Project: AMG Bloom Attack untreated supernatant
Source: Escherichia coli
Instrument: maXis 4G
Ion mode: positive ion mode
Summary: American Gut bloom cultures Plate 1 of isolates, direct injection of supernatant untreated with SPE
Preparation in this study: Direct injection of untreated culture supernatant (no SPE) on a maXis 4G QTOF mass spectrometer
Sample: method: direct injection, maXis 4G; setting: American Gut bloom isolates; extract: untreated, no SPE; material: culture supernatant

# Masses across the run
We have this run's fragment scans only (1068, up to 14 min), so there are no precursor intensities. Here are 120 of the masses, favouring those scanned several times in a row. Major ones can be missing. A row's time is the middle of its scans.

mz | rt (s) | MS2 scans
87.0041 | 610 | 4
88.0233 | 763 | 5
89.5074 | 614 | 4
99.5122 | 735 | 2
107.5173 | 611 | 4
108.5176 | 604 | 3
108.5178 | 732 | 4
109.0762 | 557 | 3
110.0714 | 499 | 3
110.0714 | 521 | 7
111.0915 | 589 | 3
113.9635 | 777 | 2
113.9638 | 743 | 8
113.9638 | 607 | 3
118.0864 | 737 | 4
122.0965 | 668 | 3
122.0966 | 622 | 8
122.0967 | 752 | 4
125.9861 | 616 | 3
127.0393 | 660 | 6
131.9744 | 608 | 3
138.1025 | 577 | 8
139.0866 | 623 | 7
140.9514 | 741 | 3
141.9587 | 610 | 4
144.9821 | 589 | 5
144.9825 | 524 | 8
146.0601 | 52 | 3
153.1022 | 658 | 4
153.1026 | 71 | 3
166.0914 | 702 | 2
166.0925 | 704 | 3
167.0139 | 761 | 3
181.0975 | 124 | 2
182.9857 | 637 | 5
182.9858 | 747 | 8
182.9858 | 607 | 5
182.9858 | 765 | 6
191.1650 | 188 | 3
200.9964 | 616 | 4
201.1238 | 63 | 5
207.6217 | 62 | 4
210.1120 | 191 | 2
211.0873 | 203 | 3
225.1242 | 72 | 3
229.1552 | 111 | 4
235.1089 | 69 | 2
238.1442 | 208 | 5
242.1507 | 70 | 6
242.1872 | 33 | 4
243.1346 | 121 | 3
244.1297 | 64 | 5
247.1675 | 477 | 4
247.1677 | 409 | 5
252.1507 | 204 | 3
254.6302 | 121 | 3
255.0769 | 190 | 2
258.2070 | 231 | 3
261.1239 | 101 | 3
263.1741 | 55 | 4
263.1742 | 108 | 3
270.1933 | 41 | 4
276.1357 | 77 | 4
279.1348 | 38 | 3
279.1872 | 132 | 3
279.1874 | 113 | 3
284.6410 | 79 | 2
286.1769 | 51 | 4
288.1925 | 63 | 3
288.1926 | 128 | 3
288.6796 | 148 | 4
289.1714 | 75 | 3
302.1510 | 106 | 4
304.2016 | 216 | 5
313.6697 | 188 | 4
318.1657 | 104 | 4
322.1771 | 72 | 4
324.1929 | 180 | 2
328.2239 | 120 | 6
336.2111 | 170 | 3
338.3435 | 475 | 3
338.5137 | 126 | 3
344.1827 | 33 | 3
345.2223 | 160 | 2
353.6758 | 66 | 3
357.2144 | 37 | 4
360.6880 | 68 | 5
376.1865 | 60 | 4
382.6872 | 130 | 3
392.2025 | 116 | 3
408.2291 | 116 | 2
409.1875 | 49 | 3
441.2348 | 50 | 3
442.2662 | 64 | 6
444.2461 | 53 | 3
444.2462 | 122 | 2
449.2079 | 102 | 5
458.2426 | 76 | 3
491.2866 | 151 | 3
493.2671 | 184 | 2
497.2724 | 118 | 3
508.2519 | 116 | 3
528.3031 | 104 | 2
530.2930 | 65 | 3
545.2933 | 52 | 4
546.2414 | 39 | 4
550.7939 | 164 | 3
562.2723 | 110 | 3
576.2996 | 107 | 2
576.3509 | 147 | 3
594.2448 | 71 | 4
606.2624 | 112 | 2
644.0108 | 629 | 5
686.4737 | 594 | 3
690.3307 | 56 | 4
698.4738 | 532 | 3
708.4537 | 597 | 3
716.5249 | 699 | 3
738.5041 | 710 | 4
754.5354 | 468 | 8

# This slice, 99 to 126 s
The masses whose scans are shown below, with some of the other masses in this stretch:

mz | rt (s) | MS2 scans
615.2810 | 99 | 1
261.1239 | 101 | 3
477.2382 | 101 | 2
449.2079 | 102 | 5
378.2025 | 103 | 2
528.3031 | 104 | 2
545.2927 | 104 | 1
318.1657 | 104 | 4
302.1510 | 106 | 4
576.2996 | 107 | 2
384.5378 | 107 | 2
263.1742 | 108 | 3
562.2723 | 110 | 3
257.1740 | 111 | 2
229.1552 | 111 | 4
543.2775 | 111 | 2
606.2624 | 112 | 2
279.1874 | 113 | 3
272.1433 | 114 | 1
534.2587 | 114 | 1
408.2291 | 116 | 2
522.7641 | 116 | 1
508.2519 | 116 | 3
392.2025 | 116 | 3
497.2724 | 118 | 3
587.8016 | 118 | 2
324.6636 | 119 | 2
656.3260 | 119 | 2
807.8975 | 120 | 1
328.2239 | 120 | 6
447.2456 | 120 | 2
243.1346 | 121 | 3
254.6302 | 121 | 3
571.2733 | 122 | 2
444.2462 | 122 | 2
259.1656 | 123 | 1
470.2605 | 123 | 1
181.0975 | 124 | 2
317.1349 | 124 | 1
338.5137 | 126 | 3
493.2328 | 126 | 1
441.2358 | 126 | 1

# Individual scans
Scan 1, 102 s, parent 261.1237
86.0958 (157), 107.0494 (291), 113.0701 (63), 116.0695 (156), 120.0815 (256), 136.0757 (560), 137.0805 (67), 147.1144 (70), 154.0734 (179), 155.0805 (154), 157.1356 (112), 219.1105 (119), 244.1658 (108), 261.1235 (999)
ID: [M+H]+ of C14H16N2O3; probably cyclo(tyrosyl-prolyl), O=C1NC(Cc2ccc(O)cc2)C(=O)N2CCCC12 or a near isomer. A better scan would help confirm this. (p = 0.80).
Fragment ions:
- m/z 261.1235 precursor
- m/z 154.0734 C7H10N2O2+•
- m/z 136.0757 C8H10NO+
- m/z 120.0815 C8H10N+
- m/z 113.0701 C5H9N2O+
- m/z 107.0494 C7H7O+
- m/z 86.0958 C5H12N+

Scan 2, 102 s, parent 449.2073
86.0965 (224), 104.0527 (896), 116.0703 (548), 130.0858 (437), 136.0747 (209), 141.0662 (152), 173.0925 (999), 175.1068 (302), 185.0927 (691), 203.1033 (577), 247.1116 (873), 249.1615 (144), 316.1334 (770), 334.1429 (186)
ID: [M+H]+ of C18H32N4O7S; probably CSCCC(NC(=O)C(NC(=O)C(N)C(C)O)C(C)O)C(=O)N1CCCC1C(=O)O or a near isomer. (p = 0.77).
Fragment ions:
- m/z 334.1429 C13H24N3O5S+
- m/z 316.1334 C13H22N3O4S+
- m/z 249.1615 C14H21N2O2+
- m/z 247.1116 C10H19N2O3S+
- m/z 203.1033 C8H15N2O4+
- m/z 185.0927 C8H13N2O3+
- m/z 175.1068 C7H15N2O3+
- m/z 173.0925 C7H13N2O3+
- m/z 141.0662 C6H9N2O2+
- m/z 136.0747 C6H8N4+•
- m/z 130.0858 C6H12NO2+
- m/z 116.0703 C5H10NO2+
- m/z 104.0527 C4H10NS+
- m/z 86.0965 C5H12N+

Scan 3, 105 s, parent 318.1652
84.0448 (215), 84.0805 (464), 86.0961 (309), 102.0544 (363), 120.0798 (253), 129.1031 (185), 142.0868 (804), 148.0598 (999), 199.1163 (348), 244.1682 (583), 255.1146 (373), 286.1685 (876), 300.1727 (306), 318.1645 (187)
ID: Ion formula probably C13H24N3O6+. A better scan would help confirm this. (p = 0.66).
Fragment ions:
- m/z 318.1645 precursor
- m/z 148.0598 C5H10NO4+
- m/z 142.0868 C7H12NO2+
- m/z 129.1031 C6H13N2O+
- m/z 102.0544 C4H8NO2+
- m/z 86.0961 C5H12N+
- m/z 84.0805 C5H10N+
- m/z 84.0448 C4H6NO+

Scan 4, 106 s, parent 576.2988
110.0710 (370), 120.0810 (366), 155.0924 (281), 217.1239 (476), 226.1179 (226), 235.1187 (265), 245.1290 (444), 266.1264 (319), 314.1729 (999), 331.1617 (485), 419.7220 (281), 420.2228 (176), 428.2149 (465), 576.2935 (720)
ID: By mass alone: 155.0924 C6H11N4O+, 120.0810 C8H10N+, 110.0710 C5H8N3+. Commonly read as 120.0810 (phenylalanine immonium), 110.0710 (histidine immonium), though other structures fit.

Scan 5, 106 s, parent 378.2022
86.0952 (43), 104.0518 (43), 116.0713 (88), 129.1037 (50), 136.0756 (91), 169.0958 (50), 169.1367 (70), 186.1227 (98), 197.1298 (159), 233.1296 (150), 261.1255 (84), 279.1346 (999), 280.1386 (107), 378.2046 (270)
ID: C19H28N3O5+; most likely C19H27N3O5 as [M+H]+. No structure assigned. (p = 0.94). Likely class: Carboxylic acids and derivatives.
Fragment ions:
- m/z 378.2046 precursor
- m/z 279.1346 C14H19N2O4+ (loss of C5H9NO)
- m/z 233.1296 C13H17N2O2+
- m/z 197.1298 C10H17N2O2+
- m/z 186.1227 C8H16N3O2+
- m/z 136.0756 C8H10NO+
- m/z 116.0713 C5H10NO2+
Ranked candidates for C19H27N3O5 [M+H]+:
- Val-Tyr-Pro, CC(C)C(N)C(=O)NC(Cc1ccc(O)cc1)C(=O)N1CCCC1C(=O)O, p=12%
- Val-Pro-Tyr, CC(C)C(N)C(=O)N1CCCC1C(=O)NC(Cc1ccc(O)cc1)C(=O)O, p=7%
- something else, p=81%

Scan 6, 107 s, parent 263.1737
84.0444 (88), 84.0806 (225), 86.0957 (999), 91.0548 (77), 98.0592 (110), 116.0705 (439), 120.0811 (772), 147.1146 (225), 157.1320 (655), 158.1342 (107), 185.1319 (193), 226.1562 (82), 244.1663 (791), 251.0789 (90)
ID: By mass alone: 116.0705 C5H10NO2+, 86.0957 C5H12N+, 84.0806 C5H10N+, 84.0444 C4H6NO+. Commonly read as 86.0957 (leucine or isoleucine immonium), 84.0806 (lysine or pipecolate immonium), though other structures fit.

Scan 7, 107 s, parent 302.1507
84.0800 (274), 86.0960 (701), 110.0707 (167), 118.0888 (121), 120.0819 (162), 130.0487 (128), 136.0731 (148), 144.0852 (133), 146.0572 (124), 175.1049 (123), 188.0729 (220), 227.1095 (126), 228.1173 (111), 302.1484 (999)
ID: The ion is C16H20N3O3+. A better scan would help confirm this.

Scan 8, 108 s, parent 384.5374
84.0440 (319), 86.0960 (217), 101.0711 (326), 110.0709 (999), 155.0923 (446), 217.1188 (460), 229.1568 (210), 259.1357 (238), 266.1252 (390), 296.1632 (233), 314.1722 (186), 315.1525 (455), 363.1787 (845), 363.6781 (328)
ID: By mass alone: 155.0923 C6H11N4O+, 110.0709 C5H8N3+, 101.0711 C4H9N2O+, 86.0960 C5H12N+, 84.0440 C4H6NO+. Commonly read as 110.0709 (histidine immonium), 86.0960 (leucine or isoleucine immonium), 84.0440 (glutamate or glutamine fragment), though other structures fit.

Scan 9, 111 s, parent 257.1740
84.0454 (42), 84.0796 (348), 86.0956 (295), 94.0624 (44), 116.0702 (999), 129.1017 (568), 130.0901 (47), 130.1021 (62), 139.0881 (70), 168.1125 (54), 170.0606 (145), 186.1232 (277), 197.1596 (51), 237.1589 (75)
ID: By mass alone: 86.0956 C5H12N+. Commonly read as 86.0956 (leucine or isoleucine immonium), though other structures fit.

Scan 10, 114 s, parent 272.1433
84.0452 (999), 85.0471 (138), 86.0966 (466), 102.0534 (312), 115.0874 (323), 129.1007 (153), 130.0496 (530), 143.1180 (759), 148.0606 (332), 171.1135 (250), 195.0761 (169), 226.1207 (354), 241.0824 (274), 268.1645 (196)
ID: By mass alone: 115.0874 C5H11N2O+, 86.0966 C5H12N+, 84.0452 C4H6NO+. Commonly read as 84.0452 (glutamate or glutamine fragment), though other structures fit.

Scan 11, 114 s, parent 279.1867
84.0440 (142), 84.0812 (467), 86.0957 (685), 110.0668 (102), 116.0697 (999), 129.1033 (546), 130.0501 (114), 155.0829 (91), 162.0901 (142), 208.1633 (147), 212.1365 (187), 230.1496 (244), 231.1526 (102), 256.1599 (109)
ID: By mass alone: 129.1033 C6H13N2O+, 86.0957 C5H12N+, 84.0812 C5H10N+. Commonly read as 86.0957 (leucine or isoleucine immonium), 84.0812 (lysine or pipecolate immonium), though other structures fit.

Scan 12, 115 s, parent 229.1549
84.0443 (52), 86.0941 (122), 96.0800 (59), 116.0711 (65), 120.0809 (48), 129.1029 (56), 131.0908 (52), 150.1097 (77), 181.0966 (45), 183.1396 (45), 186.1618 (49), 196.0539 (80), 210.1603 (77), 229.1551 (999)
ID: The ion is C11H21N2O3+. A better scan would help confirm this.

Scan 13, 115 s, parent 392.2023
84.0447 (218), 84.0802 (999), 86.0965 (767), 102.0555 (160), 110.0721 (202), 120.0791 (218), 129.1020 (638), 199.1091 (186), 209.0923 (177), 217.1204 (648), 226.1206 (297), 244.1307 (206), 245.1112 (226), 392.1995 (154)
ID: By mass alone: 102.0555 C4H8NO2+, 86.0965 C5H12N+, 84.0802 C5H10N+, 84.0447 C4H6NO+. Commonly read as 86.0965 (leucine or isoleucine immonium), 84.0802 (lysine or pipecolate immonium), 84.0447 (glutamate or glutamine fragment), though other structures fit.

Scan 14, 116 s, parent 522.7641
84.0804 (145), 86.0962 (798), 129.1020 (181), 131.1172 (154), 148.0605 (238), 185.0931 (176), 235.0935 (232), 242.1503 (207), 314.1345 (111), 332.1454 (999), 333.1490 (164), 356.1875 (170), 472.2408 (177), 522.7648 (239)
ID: By mass alone: 86.0962 C5H12N+, 84.0804 C5H10N+. Commonly read as 86.0962 (leucine or isoleucine immonium), though other structures fit.

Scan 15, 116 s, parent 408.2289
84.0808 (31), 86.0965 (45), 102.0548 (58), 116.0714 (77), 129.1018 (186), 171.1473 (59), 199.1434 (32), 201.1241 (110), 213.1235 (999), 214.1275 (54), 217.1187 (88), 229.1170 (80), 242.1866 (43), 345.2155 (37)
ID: By mass alone: 116.0714 C5H10NO2+, 102.0548 C4H8NO2+.

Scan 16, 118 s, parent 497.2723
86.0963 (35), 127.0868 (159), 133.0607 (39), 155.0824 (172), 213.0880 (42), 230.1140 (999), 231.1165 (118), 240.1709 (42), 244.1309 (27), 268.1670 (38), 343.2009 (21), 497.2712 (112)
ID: [M+H]+ of C22H36N6O7; a weak lead is CCC(C)C(NC(=O)C1CCCN1C(=O)CN)C(=O)N1CCCC1C(=O)NC(CC(N)=O)C(=O)O or something close to it. (p = 0.52).
Fragment ions:
- m/z 497.2712 precursor
- m/z 240.1709 C12H22N3O2+
- m/z 230.1140 C9H16N3O4+
- m/z 155.0824 C7H11N2O2+
- m/z 127.0868 C6H11N2O+

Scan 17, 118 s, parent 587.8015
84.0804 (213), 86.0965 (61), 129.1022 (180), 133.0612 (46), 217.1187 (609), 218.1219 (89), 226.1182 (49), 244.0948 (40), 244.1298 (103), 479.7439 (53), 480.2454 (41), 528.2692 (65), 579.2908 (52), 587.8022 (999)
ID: By mass alone: 86.0965 C5H12N+, 84.0804 C5H10N+. Commonly read as 84.0804 (lysine or pipecolate immonium), though other structures fit.

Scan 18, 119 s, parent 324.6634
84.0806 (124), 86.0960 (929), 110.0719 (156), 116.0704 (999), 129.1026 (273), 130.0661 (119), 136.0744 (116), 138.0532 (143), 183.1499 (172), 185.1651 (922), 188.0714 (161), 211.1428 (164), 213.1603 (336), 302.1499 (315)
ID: By mass alone: 116.0704 C5H10NO2+, 86.0960 C5H12N+, 84.0806 C5H10N+. Commonly read as 86.0960 (leucine or isoleucine immonium), though other structures fit.

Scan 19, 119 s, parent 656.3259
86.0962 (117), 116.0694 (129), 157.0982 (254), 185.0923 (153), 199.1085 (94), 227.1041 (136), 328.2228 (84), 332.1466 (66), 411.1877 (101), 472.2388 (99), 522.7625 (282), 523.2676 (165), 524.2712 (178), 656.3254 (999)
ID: The ion is C28H46N7O11+. (p = 0.98).
Fragment ions:
- m/z 656.3254 precursor
- m/z 199.1085 C9H15N2O3+
- m/z 185.0923 C8H13N2O3+
- m/z 157.0982 C7H13N2O2+
- m/z 86.0962 C5H12N+

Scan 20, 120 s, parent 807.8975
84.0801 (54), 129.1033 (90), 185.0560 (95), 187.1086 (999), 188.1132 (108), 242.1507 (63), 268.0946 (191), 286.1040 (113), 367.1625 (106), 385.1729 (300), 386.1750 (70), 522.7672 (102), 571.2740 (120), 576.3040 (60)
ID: By mass alone: 129.1033 C6H13N2O+, 84.0801 C5H10N+.

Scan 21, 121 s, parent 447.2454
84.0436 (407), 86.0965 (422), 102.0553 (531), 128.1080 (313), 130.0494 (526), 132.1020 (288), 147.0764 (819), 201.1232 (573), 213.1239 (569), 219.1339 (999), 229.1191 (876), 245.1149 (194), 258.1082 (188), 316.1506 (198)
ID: C19H35N4O8+; most likely C19H34N4O8 as [M+H]+. No structure assigned. (p = 0.97).
Fragment ions:
- m/z 316.1506 C13H22N3O6+
- m/z 258.1082 C10H16N3O5+
- m/z 245.1149 C10H17N2O5+
- m/z 229.1191 C10H17N2O4+
- m/z 219.1339 C9H19N2O4+
- m/z 213.1239 C10H17N2O3+
- m/z 201.1232 C9H17N2O3+
- m/z 147.0764 C5H11N2O3+
- m/z 132.1020 C6H14NO2+
- m/z 130.0494 C5H8NO3+
- m/z 128.1080 C7H14NO+
- m/z 102.0553 C4H8NO2+
- m/z 86.0965 C5H12N+
- m/z 84.0436 C4H6NO+

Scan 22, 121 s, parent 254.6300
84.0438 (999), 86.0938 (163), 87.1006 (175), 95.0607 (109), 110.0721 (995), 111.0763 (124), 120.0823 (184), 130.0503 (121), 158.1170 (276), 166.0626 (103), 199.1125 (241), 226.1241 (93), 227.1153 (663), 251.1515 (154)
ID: No annotation.

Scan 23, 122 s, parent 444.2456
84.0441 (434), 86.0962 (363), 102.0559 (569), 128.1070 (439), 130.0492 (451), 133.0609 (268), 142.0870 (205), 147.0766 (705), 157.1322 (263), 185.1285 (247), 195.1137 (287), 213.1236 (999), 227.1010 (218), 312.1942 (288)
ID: C19H34N5O7+; most likely C19H33N5O7 as [M+H]+. No structure assigned. A better scan would help confirm this. (p = 0.84).
Fragment ions:
- m/z 213.1236 C10H17N2O3+
- m/z 195.1137 C10H15N2O2+
- m/z 185.1285 C9H17N2O2+
- m/z 147.0766 C5H11N2O3+
- m/z 142.0870 C7H12NO2+
- m/z 133.0609 C4H9N2O3+
- m/z 130.0492 C5H8NO3+
- m/z 128.1070 C7H14NO+
- m/z 102.0559 C4H8NO2+
- m/z 86.0962 C5H12N+
- m/z 84.0441 C4H6NO+

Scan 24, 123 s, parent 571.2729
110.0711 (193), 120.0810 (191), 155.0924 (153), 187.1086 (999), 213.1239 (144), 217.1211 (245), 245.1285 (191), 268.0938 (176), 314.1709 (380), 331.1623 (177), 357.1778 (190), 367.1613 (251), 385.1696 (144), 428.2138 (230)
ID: C24H39N6O10+; most likely C24H38N6O10 as [M+H]+. No structure assigned. A better scan would help confirm this. (p = 0.78).
Fragment ions:
- m/z 428.2138 C18H30N5O7+
- m/z 314.1709 C14H24N3O5+
- m/z 268.0938 C11H14N3O5+
- m/z 245.1285 C14H17N2O2+
- m/z 213.1239 C10H17N2O3+
- m/z 187.1086 C8H15N2O3+
- m/z 155.0924 C6H11N4O+
- m/z 120.0810 C8H10N+
- m/z 110.0711 C5H8N3+

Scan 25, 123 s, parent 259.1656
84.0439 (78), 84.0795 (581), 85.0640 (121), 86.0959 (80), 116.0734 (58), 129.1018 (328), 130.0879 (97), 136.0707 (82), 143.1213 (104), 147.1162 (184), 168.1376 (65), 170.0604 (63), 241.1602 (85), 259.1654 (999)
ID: Ion formula probably C12H23N2O4+.

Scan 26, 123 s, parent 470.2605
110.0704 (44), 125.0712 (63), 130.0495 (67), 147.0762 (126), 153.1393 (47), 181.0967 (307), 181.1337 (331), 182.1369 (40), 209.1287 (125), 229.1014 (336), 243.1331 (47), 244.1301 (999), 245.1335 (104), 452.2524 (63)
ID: By mass alone: 147.0762 C5H11N2O3+, 130.0495 C5H8NO3+. Candidate ion formulas, none certain: C21H36N5O7+, score 0.09.

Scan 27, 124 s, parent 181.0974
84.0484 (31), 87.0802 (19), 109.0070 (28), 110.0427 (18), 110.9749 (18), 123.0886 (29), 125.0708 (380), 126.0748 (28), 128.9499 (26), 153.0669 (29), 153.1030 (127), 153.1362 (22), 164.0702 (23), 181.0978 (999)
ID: The ion is C9H13N2O2+. A better scan would help confirm this. (p = 0.93).
Fragment ions:
- m/z 181.0978 precursor
- m/z 164.0702 C9H10NO2+ (loss of NH3)
- m/z 153.1030 C8H13N2O+ (loss of CO)
- m/z 153.0669 C7H9N2O2+ (loss of C2H4)
- m/z 125.0708 C6H9N2O+ (loss of C3H4O)
- m/z 87.0802 C5H11O+ (loss of C4H2N2O)

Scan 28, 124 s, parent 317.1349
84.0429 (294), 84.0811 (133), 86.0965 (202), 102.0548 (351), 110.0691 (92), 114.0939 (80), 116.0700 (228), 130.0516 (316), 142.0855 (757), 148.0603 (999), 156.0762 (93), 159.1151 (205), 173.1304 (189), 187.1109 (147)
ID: C13H21N2O7+; most likely C13H20N2O7 as [M+H]+. No structure assigned. (p = 0.92).
Fragment ions:
- m/z 148.0603 C5H10NO4+
- m/z 142.0855 C7H12NO2+
- m/z 130.0516 C8H6N2+•
- m/z 116.0700 C5H10NO2+
- m/z 102.0548 C4H8NO2+
- m/z 86.0965 C5H12N+
- m/z 84.0811 C5H10N+

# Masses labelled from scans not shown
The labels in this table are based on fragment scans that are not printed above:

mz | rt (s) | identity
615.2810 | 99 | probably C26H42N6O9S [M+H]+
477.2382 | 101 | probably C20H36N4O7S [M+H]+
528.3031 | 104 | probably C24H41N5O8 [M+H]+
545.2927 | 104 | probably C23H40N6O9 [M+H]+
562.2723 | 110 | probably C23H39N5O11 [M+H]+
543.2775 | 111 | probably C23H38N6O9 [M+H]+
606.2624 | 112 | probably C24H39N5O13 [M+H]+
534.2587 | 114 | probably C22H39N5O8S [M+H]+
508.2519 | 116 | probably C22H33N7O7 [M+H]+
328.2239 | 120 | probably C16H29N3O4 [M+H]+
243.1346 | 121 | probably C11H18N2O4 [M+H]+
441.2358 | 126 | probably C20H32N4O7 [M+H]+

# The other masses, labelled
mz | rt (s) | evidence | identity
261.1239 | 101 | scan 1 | likely cyclo(tyrosyl-prolyl) or an isomer, C14H16N2O3 [M+H]+
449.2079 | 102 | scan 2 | likely CSCCC(NC(=O)C(NC(=O)C(N)C(C)O)C(C)O)C(=O)N1CCCC1C(=O)O or an isomer, C18H32N4O7S [M+H]+
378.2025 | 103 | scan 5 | probably C19H27N3O5 [M+H]+
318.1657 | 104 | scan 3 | tentatively C13H24N3O6+
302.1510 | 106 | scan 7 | probably C16H20N3O3+
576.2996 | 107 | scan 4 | not assigned
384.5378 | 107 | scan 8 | not assigned
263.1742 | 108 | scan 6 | not assigned
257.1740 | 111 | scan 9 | not assigned
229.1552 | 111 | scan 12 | probably C11H21N2O3+
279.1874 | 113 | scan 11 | not assigned
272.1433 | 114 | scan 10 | not assigned
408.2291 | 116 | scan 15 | not assigned
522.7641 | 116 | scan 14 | not assigned
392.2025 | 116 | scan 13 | not assigned
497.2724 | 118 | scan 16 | tentatively CCC(C)C(NC(=O)C1CCCN1C(=O)CN)C(=O)N1CCCC1C(=O)NC(CC(N)=O)C(=O)O or an isomer, C22H36N6O7 [M+H]+
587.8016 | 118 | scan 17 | not assigned
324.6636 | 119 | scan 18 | not assigned
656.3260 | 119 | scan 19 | C28H46N7O11+
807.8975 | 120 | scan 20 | not assigned
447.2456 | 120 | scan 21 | probably C19H34N4O8 [M+H]+
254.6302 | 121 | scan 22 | not assigned
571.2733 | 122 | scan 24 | probably C24H38N6O10 [M+H]+
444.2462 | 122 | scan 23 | probably C19H33N5O7 [M+H]+
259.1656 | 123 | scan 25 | tentatively C12H23N2O4+
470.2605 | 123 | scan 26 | not assigned
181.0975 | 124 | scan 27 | probably C9H13N2O2+
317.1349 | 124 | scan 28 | probably C13H20N2O7 [M+H]+
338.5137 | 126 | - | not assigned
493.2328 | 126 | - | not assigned